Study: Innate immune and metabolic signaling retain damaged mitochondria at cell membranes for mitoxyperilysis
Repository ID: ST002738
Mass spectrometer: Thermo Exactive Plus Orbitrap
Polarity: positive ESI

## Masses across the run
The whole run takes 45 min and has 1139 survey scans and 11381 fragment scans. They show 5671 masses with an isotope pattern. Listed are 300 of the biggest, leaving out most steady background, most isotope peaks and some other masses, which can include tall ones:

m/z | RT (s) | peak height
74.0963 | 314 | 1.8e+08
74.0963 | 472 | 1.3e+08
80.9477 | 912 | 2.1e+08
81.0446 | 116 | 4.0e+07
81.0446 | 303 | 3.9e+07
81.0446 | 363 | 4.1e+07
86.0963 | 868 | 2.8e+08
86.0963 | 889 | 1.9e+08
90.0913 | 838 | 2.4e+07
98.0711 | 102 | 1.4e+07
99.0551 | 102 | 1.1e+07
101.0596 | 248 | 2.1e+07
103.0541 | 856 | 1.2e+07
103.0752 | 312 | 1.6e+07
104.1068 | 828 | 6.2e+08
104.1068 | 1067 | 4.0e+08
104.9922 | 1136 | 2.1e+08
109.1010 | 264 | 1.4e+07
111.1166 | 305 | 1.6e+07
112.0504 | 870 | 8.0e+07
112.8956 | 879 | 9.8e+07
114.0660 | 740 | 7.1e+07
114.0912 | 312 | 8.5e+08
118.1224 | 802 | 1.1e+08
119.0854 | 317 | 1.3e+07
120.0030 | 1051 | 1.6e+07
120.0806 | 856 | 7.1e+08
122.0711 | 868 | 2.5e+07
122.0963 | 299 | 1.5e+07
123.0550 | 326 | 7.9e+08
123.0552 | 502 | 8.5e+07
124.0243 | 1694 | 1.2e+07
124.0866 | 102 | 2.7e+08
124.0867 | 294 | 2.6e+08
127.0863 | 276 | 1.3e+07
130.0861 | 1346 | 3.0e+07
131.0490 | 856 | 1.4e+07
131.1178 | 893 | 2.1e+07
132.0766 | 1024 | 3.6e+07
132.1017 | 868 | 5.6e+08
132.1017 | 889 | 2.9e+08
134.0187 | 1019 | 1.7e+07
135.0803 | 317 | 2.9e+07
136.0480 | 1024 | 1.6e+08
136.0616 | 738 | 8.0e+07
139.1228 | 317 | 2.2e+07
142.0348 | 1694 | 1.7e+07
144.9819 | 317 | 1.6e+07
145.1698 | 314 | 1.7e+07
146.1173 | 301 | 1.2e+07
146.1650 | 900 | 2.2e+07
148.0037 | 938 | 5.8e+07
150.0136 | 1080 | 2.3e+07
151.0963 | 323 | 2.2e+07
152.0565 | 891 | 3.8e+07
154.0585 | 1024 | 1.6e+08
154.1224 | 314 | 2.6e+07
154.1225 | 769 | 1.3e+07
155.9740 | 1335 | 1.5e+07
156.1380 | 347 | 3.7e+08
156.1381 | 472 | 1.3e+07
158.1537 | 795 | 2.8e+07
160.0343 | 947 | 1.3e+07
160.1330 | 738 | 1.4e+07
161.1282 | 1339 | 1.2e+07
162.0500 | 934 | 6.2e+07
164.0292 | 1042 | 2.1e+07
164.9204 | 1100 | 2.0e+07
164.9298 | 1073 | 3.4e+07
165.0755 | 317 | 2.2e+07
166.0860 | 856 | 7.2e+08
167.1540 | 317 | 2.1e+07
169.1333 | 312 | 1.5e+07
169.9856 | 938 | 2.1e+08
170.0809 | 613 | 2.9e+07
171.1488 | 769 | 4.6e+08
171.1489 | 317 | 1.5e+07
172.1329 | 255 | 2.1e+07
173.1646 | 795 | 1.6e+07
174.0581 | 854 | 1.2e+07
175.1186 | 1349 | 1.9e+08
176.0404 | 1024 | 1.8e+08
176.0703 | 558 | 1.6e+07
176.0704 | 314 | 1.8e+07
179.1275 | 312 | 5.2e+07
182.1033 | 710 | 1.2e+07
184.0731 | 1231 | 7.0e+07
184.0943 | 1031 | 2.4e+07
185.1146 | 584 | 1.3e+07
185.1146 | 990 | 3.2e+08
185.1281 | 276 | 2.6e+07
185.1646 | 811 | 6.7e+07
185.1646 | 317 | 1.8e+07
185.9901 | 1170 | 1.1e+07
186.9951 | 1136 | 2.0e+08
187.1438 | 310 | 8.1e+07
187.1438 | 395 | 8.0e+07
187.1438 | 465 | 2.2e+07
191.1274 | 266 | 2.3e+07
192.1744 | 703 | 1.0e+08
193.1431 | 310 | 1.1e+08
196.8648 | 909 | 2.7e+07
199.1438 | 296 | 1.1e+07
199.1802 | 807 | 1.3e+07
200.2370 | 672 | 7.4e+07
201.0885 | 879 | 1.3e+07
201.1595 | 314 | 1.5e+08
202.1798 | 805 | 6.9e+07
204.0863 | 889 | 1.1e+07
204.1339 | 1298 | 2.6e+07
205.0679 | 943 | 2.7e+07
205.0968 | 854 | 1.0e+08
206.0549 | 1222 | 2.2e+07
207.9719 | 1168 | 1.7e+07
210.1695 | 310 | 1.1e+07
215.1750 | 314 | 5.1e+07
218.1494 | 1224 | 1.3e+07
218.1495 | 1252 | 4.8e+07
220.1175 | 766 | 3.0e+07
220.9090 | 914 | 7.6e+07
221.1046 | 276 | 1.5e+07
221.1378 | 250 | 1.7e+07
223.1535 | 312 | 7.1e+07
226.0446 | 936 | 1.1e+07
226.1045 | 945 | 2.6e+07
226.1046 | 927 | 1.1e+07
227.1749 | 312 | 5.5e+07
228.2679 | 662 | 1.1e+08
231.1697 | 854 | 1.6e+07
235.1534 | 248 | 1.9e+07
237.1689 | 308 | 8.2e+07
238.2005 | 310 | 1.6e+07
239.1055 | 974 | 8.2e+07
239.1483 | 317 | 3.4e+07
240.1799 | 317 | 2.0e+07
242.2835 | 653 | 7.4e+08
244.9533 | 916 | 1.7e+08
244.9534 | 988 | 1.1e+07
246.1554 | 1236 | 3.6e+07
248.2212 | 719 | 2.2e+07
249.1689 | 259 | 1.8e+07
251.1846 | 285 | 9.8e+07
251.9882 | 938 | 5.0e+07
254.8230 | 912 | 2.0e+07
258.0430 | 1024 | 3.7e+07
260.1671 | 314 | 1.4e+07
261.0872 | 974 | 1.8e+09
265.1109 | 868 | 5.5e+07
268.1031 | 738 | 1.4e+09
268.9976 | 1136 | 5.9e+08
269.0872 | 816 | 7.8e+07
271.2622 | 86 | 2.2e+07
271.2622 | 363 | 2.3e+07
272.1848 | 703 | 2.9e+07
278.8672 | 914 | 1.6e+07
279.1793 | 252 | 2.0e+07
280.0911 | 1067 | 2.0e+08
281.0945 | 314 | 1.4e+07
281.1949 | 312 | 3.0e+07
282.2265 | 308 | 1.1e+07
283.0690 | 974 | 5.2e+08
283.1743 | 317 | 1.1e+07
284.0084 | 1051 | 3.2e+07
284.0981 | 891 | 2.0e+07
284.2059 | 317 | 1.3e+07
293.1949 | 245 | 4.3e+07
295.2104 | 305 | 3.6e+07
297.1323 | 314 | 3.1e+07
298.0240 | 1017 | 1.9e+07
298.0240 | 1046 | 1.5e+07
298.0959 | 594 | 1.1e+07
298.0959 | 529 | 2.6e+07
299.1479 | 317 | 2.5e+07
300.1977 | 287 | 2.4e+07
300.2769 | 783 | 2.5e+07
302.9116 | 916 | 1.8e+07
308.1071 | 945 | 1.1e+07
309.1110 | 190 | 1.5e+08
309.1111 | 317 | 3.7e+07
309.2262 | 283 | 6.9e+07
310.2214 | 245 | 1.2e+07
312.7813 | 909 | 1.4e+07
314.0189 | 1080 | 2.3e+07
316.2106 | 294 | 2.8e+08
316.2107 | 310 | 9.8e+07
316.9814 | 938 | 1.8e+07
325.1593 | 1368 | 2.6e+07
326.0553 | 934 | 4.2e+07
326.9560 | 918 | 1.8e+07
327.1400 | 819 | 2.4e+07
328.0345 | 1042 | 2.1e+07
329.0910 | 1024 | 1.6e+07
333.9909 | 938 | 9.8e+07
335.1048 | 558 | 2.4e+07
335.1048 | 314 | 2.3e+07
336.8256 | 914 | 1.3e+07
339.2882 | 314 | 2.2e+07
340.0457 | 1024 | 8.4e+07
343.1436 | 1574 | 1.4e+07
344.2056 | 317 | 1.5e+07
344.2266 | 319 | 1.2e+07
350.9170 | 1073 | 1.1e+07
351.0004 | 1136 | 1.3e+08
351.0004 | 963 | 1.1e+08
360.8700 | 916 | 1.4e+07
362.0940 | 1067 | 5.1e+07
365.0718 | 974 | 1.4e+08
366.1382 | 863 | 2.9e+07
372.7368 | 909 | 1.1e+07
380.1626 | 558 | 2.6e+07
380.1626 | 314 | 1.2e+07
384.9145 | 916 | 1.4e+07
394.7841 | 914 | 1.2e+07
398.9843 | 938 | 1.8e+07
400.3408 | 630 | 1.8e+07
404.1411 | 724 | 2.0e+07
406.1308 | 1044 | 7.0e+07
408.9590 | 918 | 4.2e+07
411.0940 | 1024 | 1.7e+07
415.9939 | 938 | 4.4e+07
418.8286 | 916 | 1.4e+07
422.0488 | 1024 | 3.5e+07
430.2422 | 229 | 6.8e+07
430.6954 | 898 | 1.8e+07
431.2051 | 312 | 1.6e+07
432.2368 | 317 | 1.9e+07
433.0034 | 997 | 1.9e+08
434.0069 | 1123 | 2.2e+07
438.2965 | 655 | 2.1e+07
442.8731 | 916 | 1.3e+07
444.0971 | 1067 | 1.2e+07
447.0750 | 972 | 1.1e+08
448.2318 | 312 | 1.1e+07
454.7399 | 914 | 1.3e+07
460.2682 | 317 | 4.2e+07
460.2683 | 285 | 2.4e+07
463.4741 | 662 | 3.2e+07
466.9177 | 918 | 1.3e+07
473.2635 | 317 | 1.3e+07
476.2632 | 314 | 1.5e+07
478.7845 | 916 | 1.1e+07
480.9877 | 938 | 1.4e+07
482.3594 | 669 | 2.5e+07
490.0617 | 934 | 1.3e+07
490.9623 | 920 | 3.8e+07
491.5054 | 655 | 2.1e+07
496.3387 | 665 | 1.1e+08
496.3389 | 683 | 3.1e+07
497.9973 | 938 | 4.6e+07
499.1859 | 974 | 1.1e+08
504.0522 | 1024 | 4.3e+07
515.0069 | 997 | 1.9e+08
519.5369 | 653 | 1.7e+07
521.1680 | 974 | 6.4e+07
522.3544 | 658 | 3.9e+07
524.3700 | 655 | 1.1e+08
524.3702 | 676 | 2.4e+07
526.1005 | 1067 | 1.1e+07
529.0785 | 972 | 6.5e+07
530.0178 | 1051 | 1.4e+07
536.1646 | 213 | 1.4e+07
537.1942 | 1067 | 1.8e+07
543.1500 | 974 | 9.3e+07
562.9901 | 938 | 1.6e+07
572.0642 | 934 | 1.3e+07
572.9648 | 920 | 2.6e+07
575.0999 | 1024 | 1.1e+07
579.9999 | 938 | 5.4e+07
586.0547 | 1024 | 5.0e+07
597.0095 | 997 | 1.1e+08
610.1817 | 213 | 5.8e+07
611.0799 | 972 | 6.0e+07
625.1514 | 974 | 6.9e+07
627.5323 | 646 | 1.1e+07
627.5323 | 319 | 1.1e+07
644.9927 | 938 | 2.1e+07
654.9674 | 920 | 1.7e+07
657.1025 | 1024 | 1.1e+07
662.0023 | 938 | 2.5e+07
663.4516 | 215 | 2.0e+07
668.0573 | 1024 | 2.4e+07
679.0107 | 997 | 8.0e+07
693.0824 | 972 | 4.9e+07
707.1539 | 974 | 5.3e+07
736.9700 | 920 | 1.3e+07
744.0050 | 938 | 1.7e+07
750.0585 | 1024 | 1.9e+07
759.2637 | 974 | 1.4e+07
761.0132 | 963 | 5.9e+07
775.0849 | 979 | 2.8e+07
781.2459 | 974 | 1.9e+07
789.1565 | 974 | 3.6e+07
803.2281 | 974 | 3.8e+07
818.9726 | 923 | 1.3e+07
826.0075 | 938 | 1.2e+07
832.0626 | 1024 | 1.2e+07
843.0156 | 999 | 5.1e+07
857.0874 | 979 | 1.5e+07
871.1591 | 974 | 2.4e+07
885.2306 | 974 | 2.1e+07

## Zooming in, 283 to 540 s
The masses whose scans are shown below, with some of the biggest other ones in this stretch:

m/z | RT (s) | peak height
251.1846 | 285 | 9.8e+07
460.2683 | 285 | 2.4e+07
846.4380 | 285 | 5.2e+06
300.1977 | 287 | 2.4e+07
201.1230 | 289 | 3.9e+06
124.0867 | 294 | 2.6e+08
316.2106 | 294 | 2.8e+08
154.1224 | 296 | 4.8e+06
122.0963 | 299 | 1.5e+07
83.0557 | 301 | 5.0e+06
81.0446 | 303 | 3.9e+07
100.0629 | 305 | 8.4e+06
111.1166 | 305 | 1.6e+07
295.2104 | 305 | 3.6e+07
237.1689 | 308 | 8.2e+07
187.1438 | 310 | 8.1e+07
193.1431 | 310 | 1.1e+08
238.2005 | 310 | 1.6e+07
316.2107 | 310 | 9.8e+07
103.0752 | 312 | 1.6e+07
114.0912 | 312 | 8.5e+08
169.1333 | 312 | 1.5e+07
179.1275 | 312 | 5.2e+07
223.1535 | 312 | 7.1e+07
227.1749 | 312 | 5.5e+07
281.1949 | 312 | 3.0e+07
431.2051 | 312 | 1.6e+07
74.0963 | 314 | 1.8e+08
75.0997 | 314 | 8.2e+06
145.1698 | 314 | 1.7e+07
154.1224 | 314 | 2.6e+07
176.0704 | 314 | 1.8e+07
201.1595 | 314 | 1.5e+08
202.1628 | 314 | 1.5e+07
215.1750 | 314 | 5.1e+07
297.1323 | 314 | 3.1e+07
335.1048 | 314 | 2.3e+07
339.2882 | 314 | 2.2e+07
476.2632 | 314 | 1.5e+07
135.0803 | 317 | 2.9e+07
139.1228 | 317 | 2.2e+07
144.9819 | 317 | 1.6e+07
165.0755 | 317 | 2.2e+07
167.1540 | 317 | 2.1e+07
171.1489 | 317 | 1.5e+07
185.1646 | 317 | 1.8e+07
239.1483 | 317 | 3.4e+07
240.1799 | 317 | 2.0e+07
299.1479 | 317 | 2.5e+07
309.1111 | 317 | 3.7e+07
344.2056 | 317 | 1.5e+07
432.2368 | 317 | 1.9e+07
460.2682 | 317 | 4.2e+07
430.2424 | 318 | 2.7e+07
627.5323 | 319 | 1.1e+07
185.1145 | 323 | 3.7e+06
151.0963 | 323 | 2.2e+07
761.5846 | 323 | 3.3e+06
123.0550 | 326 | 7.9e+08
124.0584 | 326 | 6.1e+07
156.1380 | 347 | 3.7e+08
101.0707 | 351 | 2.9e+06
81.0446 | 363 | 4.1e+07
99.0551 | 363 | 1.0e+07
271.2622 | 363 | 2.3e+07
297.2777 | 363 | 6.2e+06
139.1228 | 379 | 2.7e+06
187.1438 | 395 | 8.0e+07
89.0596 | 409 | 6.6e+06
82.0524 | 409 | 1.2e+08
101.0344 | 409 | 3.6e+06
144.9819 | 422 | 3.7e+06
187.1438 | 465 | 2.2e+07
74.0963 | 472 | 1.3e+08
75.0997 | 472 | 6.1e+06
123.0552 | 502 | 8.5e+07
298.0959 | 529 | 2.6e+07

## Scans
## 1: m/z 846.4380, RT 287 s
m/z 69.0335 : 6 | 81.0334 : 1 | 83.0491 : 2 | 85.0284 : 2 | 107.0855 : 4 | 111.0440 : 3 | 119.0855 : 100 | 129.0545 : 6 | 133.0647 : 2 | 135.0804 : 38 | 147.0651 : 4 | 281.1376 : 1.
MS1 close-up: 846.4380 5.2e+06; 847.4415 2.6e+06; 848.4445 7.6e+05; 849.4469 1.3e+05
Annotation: Small ions: 135.0804 C9H11O+, 129.0545 C6H9O3+, 119.0855 C9H11+, 69.0335 C4H5O+. Formula: undetermined. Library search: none.

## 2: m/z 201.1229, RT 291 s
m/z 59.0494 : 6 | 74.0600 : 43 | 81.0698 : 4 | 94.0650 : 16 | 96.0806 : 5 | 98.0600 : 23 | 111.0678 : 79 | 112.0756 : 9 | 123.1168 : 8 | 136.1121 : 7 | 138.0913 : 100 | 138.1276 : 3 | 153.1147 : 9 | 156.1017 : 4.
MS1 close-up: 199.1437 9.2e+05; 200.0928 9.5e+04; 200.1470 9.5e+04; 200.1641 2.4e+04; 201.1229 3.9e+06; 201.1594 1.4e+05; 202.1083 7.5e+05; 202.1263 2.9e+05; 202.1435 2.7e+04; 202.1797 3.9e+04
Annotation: Ion formula probably C9H17N2O3+.
Peak formulas, by exact mass: 59.0494 C3H7O+ loss of C6H10N2O2 | 74.0600 C3H8NO+ loss of C6H9NO2 | 94.0650 C6H8N+ loss of C3H9NO3 | 96.0806 C6H10N+ loss of C3H7NO3 | 98.0600 C5H8NO+ loss of C4H9NO2 | 112.0756 C6H10NO+ loss of C3H7NO2 | 138.0913 C8H12NO+ loss of CH5NO2 | 156.1017 C8H14NO2+ loss of CH3NO

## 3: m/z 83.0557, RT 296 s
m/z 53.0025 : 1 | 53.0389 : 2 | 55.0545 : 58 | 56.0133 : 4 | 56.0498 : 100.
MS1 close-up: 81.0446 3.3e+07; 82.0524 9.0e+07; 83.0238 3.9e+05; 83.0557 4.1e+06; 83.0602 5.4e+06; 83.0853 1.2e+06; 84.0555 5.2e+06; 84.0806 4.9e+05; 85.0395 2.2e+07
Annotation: Formula: undetermined. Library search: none. The spectrum may be mixed.

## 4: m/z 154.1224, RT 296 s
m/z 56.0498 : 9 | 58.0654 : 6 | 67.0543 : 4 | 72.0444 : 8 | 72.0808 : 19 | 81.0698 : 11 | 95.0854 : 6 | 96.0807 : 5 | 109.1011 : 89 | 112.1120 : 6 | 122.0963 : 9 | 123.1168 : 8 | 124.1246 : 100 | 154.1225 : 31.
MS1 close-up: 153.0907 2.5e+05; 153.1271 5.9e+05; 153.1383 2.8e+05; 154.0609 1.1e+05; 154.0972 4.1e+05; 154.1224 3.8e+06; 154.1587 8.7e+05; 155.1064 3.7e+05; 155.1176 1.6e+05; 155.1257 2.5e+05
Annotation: Ion formula probably C9H16NO+.
Peak formulas, by exact mass: 56.0498 C3H6N+ loss of C6H10O | 58.0654 C3H8N+ loss of C6H8O | 67.0543 C5H7+ loss of C4H9NO | 72.0444 C3H6NO+ loss of C6H10 | 72.0808 C4H10N+ loss of C5H6O | 81.0698 C6H9+ loss of C3H7NO | 95.0854 C7H11+ loss of C2H5NO | 96.0807 C6H10N+ loss of C3H6O | 109.1011 C8H13+ loss of CH3NO | 112.1120 C7H14N+ loss of C2H2O | 122.0963 C8H12N+ loss of CH4O | 154.1225 C9H16NO+ precursor

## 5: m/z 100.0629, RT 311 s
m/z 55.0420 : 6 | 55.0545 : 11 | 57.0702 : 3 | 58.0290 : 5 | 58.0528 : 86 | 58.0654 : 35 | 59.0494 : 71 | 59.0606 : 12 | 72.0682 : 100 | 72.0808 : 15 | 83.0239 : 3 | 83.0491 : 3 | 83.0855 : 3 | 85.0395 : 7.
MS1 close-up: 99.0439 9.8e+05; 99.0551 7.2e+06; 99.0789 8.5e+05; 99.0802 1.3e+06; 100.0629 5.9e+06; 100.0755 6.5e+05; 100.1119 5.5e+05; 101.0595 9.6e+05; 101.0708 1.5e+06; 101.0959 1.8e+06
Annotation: Mass differences fit CO to 72.0682, C2H2O to 58.0528. Small ions: 85.0395 C3H5N2O+, 59.0606 C2H7N2+, 59.0494 C3H7O+, 58.0654 C3H8N+, 58.0290 C2H4NO+, 55.0545 C4H7+. Formula: undetermined. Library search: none.

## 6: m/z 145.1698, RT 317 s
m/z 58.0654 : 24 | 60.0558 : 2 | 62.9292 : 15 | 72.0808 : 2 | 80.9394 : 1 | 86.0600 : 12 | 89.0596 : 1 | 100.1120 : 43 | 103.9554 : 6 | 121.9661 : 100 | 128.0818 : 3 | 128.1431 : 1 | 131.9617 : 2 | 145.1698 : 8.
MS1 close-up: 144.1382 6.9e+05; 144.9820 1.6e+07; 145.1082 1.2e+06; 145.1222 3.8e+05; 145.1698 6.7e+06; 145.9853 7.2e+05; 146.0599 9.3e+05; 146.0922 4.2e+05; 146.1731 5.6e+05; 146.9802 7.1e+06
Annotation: Ion formula probably C8H21N2+. The call may need more than this one scan. Much of the strong signal is not assigned to this ion. The spectrum may be mixed.

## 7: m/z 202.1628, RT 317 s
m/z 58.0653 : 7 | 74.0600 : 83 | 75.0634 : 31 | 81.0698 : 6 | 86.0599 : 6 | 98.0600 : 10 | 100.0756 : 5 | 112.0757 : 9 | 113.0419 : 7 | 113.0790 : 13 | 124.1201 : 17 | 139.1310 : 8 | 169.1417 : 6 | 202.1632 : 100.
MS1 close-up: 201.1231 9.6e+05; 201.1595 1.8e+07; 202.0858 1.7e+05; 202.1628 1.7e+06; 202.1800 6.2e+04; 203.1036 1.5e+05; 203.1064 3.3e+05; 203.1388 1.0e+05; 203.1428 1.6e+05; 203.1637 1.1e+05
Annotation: Likely N-(1-hydroxy-2,2,6,6-tetramethylpiperidin-4-yl)formamide, CC1(C)CC(NC=O)CC(C)(C)N1O (C10H20N2O2, [M+H]+). The selected precursor is its M+1 isotope peak.

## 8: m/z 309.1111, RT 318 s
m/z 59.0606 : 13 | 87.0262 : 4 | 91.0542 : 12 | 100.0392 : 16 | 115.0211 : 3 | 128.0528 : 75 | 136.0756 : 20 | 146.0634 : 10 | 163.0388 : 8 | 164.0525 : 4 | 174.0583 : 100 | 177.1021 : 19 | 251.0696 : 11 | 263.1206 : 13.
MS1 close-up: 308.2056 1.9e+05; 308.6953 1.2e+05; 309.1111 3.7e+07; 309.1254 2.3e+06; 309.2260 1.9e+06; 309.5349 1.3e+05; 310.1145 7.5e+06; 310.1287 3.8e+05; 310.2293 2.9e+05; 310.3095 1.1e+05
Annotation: Small ions: 136.0756 C8H10NO+, 100.0392 C4H6NO2+, 91.0542 C7H7+, 59.0606 C2H7N2+. Commonly read as 136.0756 (tyrosine immonium), though other structures fit. Tentative formulas, best first: C11H21N2O6S+, score 0.14. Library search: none.

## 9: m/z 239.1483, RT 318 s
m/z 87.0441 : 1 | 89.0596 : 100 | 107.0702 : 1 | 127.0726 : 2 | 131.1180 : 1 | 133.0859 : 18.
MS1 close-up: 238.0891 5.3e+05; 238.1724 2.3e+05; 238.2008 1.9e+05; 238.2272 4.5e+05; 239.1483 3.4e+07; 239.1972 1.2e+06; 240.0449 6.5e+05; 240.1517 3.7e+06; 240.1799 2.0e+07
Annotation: Likely pentaethylene glycol, OCCOCCOCCOCCOCCO (C10H22O6, [M+H]+).
Peak formulas, by exact mass: 89.0596 C4H9O2+ (piece *CCOCCO) | 133.0859 C6H13O3+ (piece *CCOCCOCCO)
Ranked candidates for C10H22O6 [M+H]+: 0.89 pentaethylene glycol, OCCOCCOCCOCCOCCO | 0.11 something else

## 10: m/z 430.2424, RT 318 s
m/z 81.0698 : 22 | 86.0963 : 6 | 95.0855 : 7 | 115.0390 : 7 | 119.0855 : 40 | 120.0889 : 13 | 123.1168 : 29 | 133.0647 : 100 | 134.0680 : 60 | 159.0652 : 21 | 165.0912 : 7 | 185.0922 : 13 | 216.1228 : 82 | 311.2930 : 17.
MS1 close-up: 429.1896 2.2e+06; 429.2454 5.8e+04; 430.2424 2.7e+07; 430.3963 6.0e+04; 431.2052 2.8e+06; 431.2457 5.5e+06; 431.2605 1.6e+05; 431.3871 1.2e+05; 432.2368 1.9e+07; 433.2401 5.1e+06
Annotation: Small ions: 123.1168 C9H15+, 119.0855 C9H11+, 115.0390 C5H7O3+, 95.0855 C7H11+, 86.0963 C5H12N+, 81.0698 C6H9+. Formula: undetermined. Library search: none.

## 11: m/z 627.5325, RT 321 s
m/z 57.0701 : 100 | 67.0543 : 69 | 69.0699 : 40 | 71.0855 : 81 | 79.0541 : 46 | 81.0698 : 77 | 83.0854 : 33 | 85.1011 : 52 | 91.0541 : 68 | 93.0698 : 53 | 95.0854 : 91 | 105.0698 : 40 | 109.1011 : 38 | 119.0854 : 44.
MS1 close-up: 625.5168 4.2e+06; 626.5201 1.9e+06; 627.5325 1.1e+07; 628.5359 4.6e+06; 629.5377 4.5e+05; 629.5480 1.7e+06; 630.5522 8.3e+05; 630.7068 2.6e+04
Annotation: Ion formula probably C41H71O4+.
Peak formulas, by exact mass: 57.0701 C4H9+ | 67.0543 C5H7+ | 69.0699 C5H9+ | 71.0855 C5H11+ | 79.0541 C6H7+ | 81.0698 C6H9+ | 83.0854 C6H11+ | 85.1011 C6H13+ | 91.0541 C7H7+ | 93.0698 C7H9+ | 95.0854 C7H11+ | 105.0698 C8H9+ | 109.1011 C8H13+ | 119.0854 C9H11+

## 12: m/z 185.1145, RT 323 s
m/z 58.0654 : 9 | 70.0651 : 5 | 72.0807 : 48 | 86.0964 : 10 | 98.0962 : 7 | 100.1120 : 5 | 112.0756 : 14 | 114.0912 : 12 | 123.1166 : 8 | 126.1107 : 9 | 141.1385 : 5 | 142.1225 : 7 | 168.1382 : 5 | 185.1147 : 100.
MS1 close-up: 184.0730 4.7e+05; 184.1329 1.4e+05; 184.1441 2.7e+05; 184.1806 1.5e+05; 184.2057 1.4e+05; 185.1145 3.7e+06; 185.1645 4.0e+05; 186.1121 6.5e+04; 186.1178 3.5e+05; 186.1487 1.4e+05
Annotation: Small ions: 114.0912 C6H12NO+, 112.0756 C6H10NO+. Formula: undetermined. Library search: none.

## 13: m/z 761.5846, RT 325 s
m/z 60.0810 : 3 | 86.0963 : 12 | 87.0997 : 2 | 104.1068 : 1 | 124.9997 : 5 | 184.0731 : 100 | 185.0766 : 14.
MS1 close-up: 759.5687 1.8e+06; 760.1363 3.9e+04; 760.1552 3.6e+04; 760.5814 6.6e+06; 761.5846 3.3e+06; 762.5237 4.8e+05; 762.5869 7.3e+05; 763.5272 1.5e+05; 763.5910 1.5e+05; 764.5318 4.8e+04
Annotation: Probably PC 34:1, C42H82NO8P, as [M+H]+. The selected precursor is its M+1 isotope peak.

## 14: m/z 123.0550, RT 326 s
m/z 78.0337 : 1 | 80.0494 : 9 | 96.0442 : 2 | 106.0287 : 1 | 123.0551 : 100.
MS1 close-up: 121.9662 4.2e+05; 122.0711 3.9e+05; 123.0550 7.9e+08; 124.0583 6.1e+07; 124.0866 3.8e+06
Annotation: Likely Nicotinamide, NC(=O)c1cccnc1 (C6H6N2O, [M+H]+). Likely class: Pyridines and derivatives.
Peak formulas, by exact mass: 78.0337 C5H4N+ loss of CH3NO | 80.0494 C5H6N+ loss of HNCO | 96.0442 C5H6NO+ loss of HCN | 106.0287 C6H4NO+ loss of NH3 | 123.0551 C6H7N2O+ precursor
Ranked candidates for C6H6N2O [M+H]+: 0.76 Nicotinamide, NC(=O)c1cccnc1 | 0.24 something else

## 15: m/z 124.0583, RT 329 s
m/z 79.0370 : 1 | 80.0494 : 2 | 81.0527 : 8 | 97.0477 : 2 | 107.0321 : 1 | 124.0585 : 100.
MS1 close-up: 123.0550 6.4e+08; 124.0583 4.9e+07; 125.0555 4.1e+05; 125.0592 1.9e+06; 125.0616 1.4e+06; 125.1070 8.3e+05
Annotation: Composition C6H7N2O+; not identified further. The selected precursor is its M+1 isotope peak.

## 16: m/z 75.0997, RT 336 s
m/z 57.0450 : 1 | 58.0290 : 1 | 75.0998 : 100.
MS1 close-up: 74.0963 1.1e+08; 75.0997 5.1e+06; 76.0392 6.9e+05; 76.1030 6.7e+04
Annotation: Ion formula probably C4H12N+. The selected precursor is its M+1 isotope peak.

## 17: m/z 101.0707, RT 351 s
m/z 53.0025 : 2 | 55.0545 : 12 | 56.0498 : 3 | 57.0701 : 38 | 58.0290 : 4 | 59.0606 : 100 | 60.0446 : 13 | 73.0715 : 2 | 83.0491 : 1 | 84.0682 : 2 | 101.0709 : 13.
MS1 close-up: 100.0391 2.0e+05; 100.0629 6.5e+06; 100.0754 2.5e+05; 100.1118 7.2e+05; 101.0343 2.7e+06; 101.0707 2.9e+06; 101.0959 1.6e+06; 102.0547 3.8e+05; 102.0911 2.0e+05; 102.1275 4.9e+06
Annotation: Likely formula C4H8N2O ([M+H]+, ion C4H9N2O+). The spectrum may be mixed.
Peak formulas, by exact mass: 58.0290 C2H4NO+ loss of C2H5N | 59.0606 C2H7N2+ loss of C2H2O | 60.0446 C2H6NO+ loss of C2H3N | 101.0709 C4H9N2O+ precursor

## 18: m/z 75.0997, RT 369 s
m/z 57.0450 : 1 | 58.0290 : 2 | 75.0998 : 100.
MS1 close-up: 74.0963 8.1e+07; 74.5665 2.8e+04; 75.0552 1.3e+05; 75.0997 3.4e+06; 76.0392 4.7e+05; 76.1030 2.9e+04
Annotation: Ion formula probably C4H12N+. The selected precursor is its M+1 isotope peak.

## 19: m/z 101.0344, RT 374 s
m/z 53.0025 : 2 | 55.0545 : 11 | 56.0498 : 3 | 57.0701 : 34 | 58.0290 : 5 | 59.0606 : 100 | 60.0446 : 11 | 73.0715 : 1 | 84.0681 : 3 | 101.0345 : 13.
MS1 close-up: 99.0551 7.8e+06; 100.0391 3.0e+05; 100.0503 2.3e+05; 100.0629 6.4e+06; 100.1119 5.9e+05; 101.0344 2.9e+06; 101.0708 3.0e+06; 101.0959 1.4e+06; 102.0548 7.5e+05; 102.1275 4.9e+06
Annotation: Formula: undetermined. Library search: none. The spectrum may be mixed.

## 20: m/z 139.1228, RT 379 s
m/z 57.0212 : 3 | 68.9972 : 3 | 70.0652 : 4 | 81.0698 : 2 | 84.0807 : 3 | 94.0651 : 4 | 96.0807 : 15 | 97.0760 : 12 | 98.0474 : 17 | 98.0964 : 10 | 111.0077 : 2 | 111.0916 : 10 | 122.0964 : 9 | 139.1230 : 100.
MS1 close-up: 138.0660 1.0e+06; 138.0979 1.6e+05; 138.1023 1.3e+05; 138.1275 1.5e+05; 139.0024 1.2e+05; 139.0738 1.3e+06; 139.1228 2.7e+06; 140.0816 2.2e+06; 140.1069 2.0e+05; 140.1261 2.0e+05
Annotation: Composition C8H15N2+; not identified further.
Peak formulas, by exact mass: 70.0652 C4H8N+ loss of C4H7N | 81.0698 C6H9+ loss of C2H6N2 | 84.0807 C5H10N+ loss of C3H5N | 94.0651 C6H8N+ loss of C2H7N | 96.0807 C6H10N+ loss of C2H5N | 97.0760 C5H9N2+ loss of C3H6 | 98.0964 C6H12N+ loss of C2H3N | 111.0916 C6H11N2+ loss of C2H4 | 122.0964 C8H12N+ loss of NH3 | 139.1230 C8H15N2+ precursor

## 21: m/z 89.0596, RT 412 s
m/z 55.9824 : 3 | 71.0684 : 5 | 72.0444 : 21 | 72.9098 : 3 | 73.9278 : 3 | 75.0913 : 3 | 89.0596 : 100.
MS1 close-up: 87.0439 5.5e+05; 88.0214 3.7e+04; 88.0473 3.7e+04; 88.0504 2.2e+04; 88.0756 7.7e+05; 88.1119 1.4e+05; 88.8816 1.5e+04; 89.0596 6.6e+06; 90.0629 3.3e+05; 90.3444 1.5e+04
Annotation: Ion formula probably C4H9O2+. Possibly formed in the source.

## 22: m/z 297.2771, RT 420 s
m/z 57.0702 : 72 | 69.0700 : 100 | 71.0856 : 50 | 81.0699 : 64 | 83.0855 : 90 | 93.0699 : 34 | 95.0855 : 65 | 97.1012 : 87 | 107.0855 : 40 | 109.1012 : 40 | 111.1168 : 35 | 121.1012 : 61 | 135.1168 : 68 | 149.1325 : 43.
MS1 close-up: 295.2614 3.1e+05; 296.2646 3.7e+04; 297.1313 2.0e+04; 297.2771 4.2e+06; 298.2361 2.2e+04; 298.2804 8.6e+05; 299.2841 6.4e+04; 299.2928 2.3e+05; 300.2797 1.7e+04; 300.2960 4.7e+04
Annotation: A weak lead: FA 18:1 methyl ester, C19H36O2, [M+H]+.
Peak formulas, by exact mass: 57.0702 C4H9+ | 69.0700 C5H9+ | 71.0856 C5H11+ | 81.0699 C6H9+ | 83.0855 C6H11+ | 93.0699 C7H9+ | 95.0855 C7H11+ | 97.1012 C7H13+ | 107.0855 C8H11+ | 109.1012 C8H13+ loss of C11H24O2 | 111.1168 C8H15+ loss of C11H22O2 | 121.1012 C9H13+ | 135.1168 C10H15+ | 149.1325 C11H17+

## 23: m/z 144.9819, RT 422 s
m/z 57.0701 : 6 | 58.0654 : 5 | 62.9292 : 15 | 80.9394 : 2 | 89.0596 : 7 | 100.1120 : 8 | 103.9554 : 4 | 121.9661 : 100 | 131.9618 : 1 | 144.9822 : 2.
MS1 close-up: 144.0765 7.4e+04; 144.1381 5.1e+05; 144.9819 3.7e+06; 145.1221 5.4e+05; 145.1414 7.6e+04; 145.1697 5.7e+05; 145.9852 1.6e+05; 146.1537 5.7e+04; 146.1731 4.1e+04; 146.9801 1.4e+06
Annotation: Ion formula probably C5H2N2NaS+. The call may need more than this one scan. Much of the strong signal is not assigned to this ion.

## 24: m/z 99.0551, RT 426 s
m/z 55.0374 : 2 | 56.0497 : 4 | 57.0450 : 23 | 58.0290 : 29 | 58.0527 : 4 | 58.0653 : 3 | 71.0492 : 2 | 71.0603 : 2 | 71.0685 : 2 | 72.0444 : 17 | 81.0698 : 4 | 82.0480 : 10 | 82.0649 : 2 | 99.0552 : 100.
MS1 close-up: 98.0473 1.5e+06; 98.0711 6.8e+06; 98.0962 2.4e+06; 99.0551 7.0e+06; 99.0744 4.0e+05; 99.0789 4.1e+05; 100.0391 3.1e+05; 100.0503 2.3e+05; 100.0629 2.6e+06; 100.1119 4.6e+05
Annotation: Composition C4H7N2O+; not identified further. A better scan would help confirm this.
Peak formulas, by exact mass: 56.0497 C3H6N+ loss of HNCO | 57.0450 C2H5N2+ loss of C2H2O | 58.0290 C2H4NO+ loss of C2H3N | 71.0603 C3H7N2+ loss of CO | 72.0444 C3H6NO+ loss of HCN | 99.0552 C4H7N2O+ precursor

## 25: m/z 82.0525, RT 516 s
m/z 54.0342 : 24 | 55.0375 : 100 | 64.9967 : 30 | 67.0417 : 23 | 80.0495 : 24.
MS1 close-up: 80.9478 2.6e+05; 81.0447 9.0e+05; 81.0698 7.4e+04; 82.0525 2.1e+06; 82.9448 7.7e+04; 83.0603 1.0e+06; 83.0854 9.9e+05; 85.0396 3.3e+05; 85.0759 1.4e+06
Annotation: Small ions: 54.0342 C3H4N+. Formula: undetermined. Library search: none.

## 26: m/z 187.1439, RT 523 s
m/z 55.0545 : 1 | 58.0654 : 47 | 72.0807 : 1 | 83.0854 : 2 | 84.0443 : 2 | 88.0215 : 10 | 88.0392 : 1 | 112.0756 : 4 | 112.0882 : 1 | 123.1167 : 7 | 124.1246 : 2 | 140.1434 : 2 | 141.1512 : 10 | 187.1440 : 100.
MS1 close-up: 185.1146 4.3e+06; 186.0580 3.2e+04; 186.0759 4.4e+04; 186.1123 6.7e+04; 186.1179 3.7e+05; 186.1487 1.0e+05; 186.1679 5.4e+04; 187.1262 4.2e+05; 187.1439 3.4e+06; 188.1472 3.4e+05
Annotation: Tentatively 2,2,6,6-tetramethyl-4-nitropiperidine, CC1(C)CC([N+](=O)[O-])CC(C)(C)N1 (C9H18N2O2, [M+H]+).
Peak formulas, by exact mass: 58.0654 C3H8N+ loss of C6H11NO2 | 83.0854 C6H11+ loss of C3H8N2O2 | 84.0443 C4H6NO+ loss of C5H13NO | 112.0756 C6H10NO+ loss of C3H9NO | 187.1440 C9H19N2O2+ precursor
Ranked candidates for C9H18N2O2 [M+H]+: 0.62 2,2,6,6-tetramethyl-4-nitropiperidine, CC1(C)CC([N+](=O)[O-])CC(C)(C)N1 | 0.38 something else

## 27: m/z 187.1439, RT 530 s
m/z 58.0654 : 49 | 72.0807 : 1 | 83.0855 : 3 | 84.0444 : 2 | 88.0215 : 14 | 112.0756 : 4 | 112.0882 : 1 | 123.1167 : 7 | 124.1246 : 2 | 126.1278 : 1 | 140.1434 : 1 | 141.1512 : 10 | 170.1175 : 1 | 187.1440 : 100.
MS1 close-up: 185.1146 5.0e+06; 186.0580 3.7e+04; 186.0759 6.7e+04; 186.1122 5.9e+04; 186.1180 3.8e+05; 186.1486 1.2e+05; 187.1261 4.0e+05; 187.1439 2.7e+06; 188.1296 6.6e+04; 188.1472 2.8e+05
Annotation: Tentatively 2,2,6,6-tetramethyl-4-nitropiperidine, CC1(C)CC([N+](=O)[O-])CC(C)(C)N1 (C9H18N2O2, [M+H]+).
Peak formulas, by exact mass: 58.0654 C3H8N+ loss of C6H11NO2 | 83.0855 C6H11+ loss of C3H8N2O2 | 112.0756 C6H10NO+ loss of C3H9NO | 187.1440 C9H19N2O2+ precursor
Ranked candidates for C9H18N2O2 [M+H]+: 0.62 2,2,6,6-tetramethyl-4-nitropiperidine, CC1(C)CC([N+](=O)[O-])CC(C)(C)N1 | 0.38 something else

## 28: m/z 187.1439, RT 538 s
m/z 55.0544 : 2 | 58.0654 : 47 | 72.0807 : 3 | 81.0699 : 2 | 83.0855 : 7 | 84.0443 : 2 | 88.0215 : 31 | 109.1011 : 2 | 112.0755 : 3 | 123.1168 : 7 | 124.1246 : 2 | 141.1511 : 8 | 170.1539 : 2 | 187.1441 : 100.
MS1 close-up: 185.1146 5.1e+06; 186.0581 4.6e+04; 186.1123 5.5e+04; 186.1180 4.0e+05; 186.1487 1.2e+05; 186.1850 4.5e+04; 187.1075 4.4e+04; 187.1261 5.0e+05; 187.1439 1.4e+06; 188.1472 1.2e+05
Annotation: Tentatively 2,2,6,6-tetramethyl-4-nitropiperidine, CC1(C)CC([N+](=O)[O-])CC(C)(C)N1 (C9H18N2O2, [M+H]+).
Peak formulas, by exact mass: 55.0544 C4H7+ loss of C5H12N2O2 | 58.0654 C3H8N+ loss of C6H11NO2 | 72.0807 C4H10N+ loss of C5H9NO2 | 83.0855 C6H11+ loss of C3H8N2O2 | 109.1011 C8H13+ loss of CH6N2O2 | 112.0755 C6H10NO+ loss of C3H9NO | 187.1441 C9H19N2O2+ precursor
Ranked candidates for C9H18N2O2 [M+H]+: 0.59 2,2,6,6-tetramethyl-4-nitropiperidine, CC1(C)CC([N+](=O)[O-])CC(C)(C)N1 | 0.41 something else

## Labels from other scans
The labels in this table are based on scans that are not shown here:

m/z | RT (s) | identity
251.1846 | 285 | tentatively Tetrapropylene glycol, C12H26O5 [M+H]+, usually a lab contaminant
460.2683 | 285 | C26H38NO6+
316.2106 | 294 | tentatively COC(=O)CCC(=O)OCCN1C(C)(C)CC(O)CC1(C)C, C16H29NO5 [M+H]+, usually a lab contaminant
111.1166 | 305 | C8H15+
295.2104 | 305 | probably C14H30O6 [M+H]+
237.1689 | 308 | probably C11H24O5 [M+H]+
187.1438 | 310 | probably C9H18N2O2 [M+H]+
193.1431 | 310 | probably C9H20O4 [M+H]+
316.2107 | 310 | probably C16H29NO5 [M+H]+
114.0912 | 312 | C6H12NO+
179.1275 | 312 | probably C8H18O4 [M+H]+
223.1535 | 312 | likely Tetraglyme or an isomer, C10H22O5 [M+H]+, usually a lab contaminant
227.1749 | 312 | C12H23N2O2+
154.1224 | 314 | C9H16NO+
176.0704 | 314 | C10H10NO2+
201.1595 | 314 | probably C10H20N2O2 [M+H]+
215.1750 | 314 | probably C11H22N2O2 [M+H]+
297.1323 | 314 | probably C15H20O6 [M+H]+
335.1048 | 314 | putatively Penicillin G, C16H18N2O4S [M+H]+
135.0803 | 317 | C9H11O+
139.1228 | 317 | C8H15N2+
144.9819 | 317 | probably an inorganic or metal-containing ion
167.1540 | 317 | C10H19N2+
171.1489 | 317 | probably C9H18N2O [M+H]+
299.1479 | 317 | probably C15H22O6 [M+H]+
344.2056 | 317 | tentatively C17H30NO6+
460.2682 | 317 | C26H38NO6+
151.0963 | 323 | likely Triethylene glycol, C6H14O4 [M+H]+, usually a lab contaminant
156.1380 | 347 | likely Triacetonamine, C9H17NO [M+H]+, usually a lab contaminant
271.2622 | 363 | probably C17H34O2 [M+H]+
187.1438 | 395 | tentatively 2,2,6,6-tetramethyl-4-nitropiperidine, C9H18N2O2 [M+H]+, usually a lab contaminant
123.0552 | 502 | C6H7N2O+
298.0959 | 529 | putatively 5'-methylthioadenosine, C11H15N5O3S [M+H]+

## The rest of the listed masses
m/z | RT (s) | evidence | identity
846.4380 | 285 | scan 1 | unknown
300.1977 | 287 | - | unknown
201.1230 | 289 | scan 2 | tentatively C9H17N2O3+
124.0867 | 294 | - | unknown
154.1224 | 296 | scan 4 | tentatively C9H16NO+
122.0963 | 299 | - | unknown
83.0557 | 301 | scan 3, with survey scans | probably an isotope peak of 82.0524
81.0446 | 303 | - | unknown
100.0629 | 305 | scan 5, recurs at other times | unknown (perhaps background, or a peak's tail)
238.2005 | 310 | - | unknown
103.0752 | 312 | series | probably a PEG-type polymer or detergent, in a series with steps of C2H4O
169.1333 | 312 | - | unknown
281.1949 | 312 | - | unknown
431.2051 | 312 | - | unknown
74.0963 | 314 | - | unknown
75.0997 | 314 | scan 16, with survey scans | probably an isotope peak of 74.0963
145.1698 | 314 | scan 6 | tentatively C8H21N2+ (the spectrum may be mixed)
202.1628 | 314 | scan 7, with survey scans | probably an isotope peak of 201.1595
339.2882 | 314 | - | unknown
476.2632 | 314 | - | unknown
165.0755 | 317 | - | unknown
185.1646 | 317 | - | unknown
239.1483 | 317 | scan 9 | likely pentaethylene glycol, C10H22O6 [M+H]+, usually a lab contaminant
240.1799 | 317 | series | probably a PEG-type polymer or detergent, in a series with steps of C2H4O
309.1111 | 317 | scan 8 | unknown
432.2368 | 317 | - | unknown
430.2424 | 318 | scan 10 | unknown
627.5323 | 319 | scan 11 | tentatively C41H71O4+
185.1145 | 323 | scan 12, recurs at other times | unknown (perhaps background, or a peak's tail)
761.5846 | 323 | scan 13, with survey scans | probably an isotope peak of 760.5814
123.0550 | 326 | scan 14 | likely Nicotinamide, C6H6N2O [M+H]+
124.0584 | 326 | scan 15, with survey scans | probably an isotope peak of 123.0550
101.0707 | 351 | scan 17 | probably C4H8N2O [M+H]+ (the spectrum may be mixed)
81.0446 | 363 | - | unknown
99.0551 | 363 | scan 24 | probably C4H7N2O+
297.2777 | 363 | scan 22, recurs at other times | tentatively FA 18:1 methyl ester, C19H36O2 [M+H]+ (perhaps background, or a peak's tail)
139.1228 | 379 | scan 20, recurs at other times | C8H15N2+ (perhaps background, or a peak's tail)
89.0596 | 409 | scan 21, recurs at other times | tentatively C4H9O2+ (perhaps background, or a peak's tail)
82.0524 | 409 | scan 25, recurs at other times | unknown (perhaps background, or a peak's tail)
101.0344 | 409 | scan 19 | unknown
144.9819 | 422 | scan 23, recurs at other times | tentatively C5H2N2NaS+ (the spectrum may be mixed) (perhaps background, or a peak's tail)
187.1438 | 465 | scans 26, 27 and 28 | tentatively 2,2,6,6-tetramethyl-4-nitropiperidine, C9H18N2O2 [M+H]+, usually a lab contaminant
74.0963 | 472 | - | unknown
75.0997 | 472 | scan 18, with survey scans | probably an isotope peak of 74.0963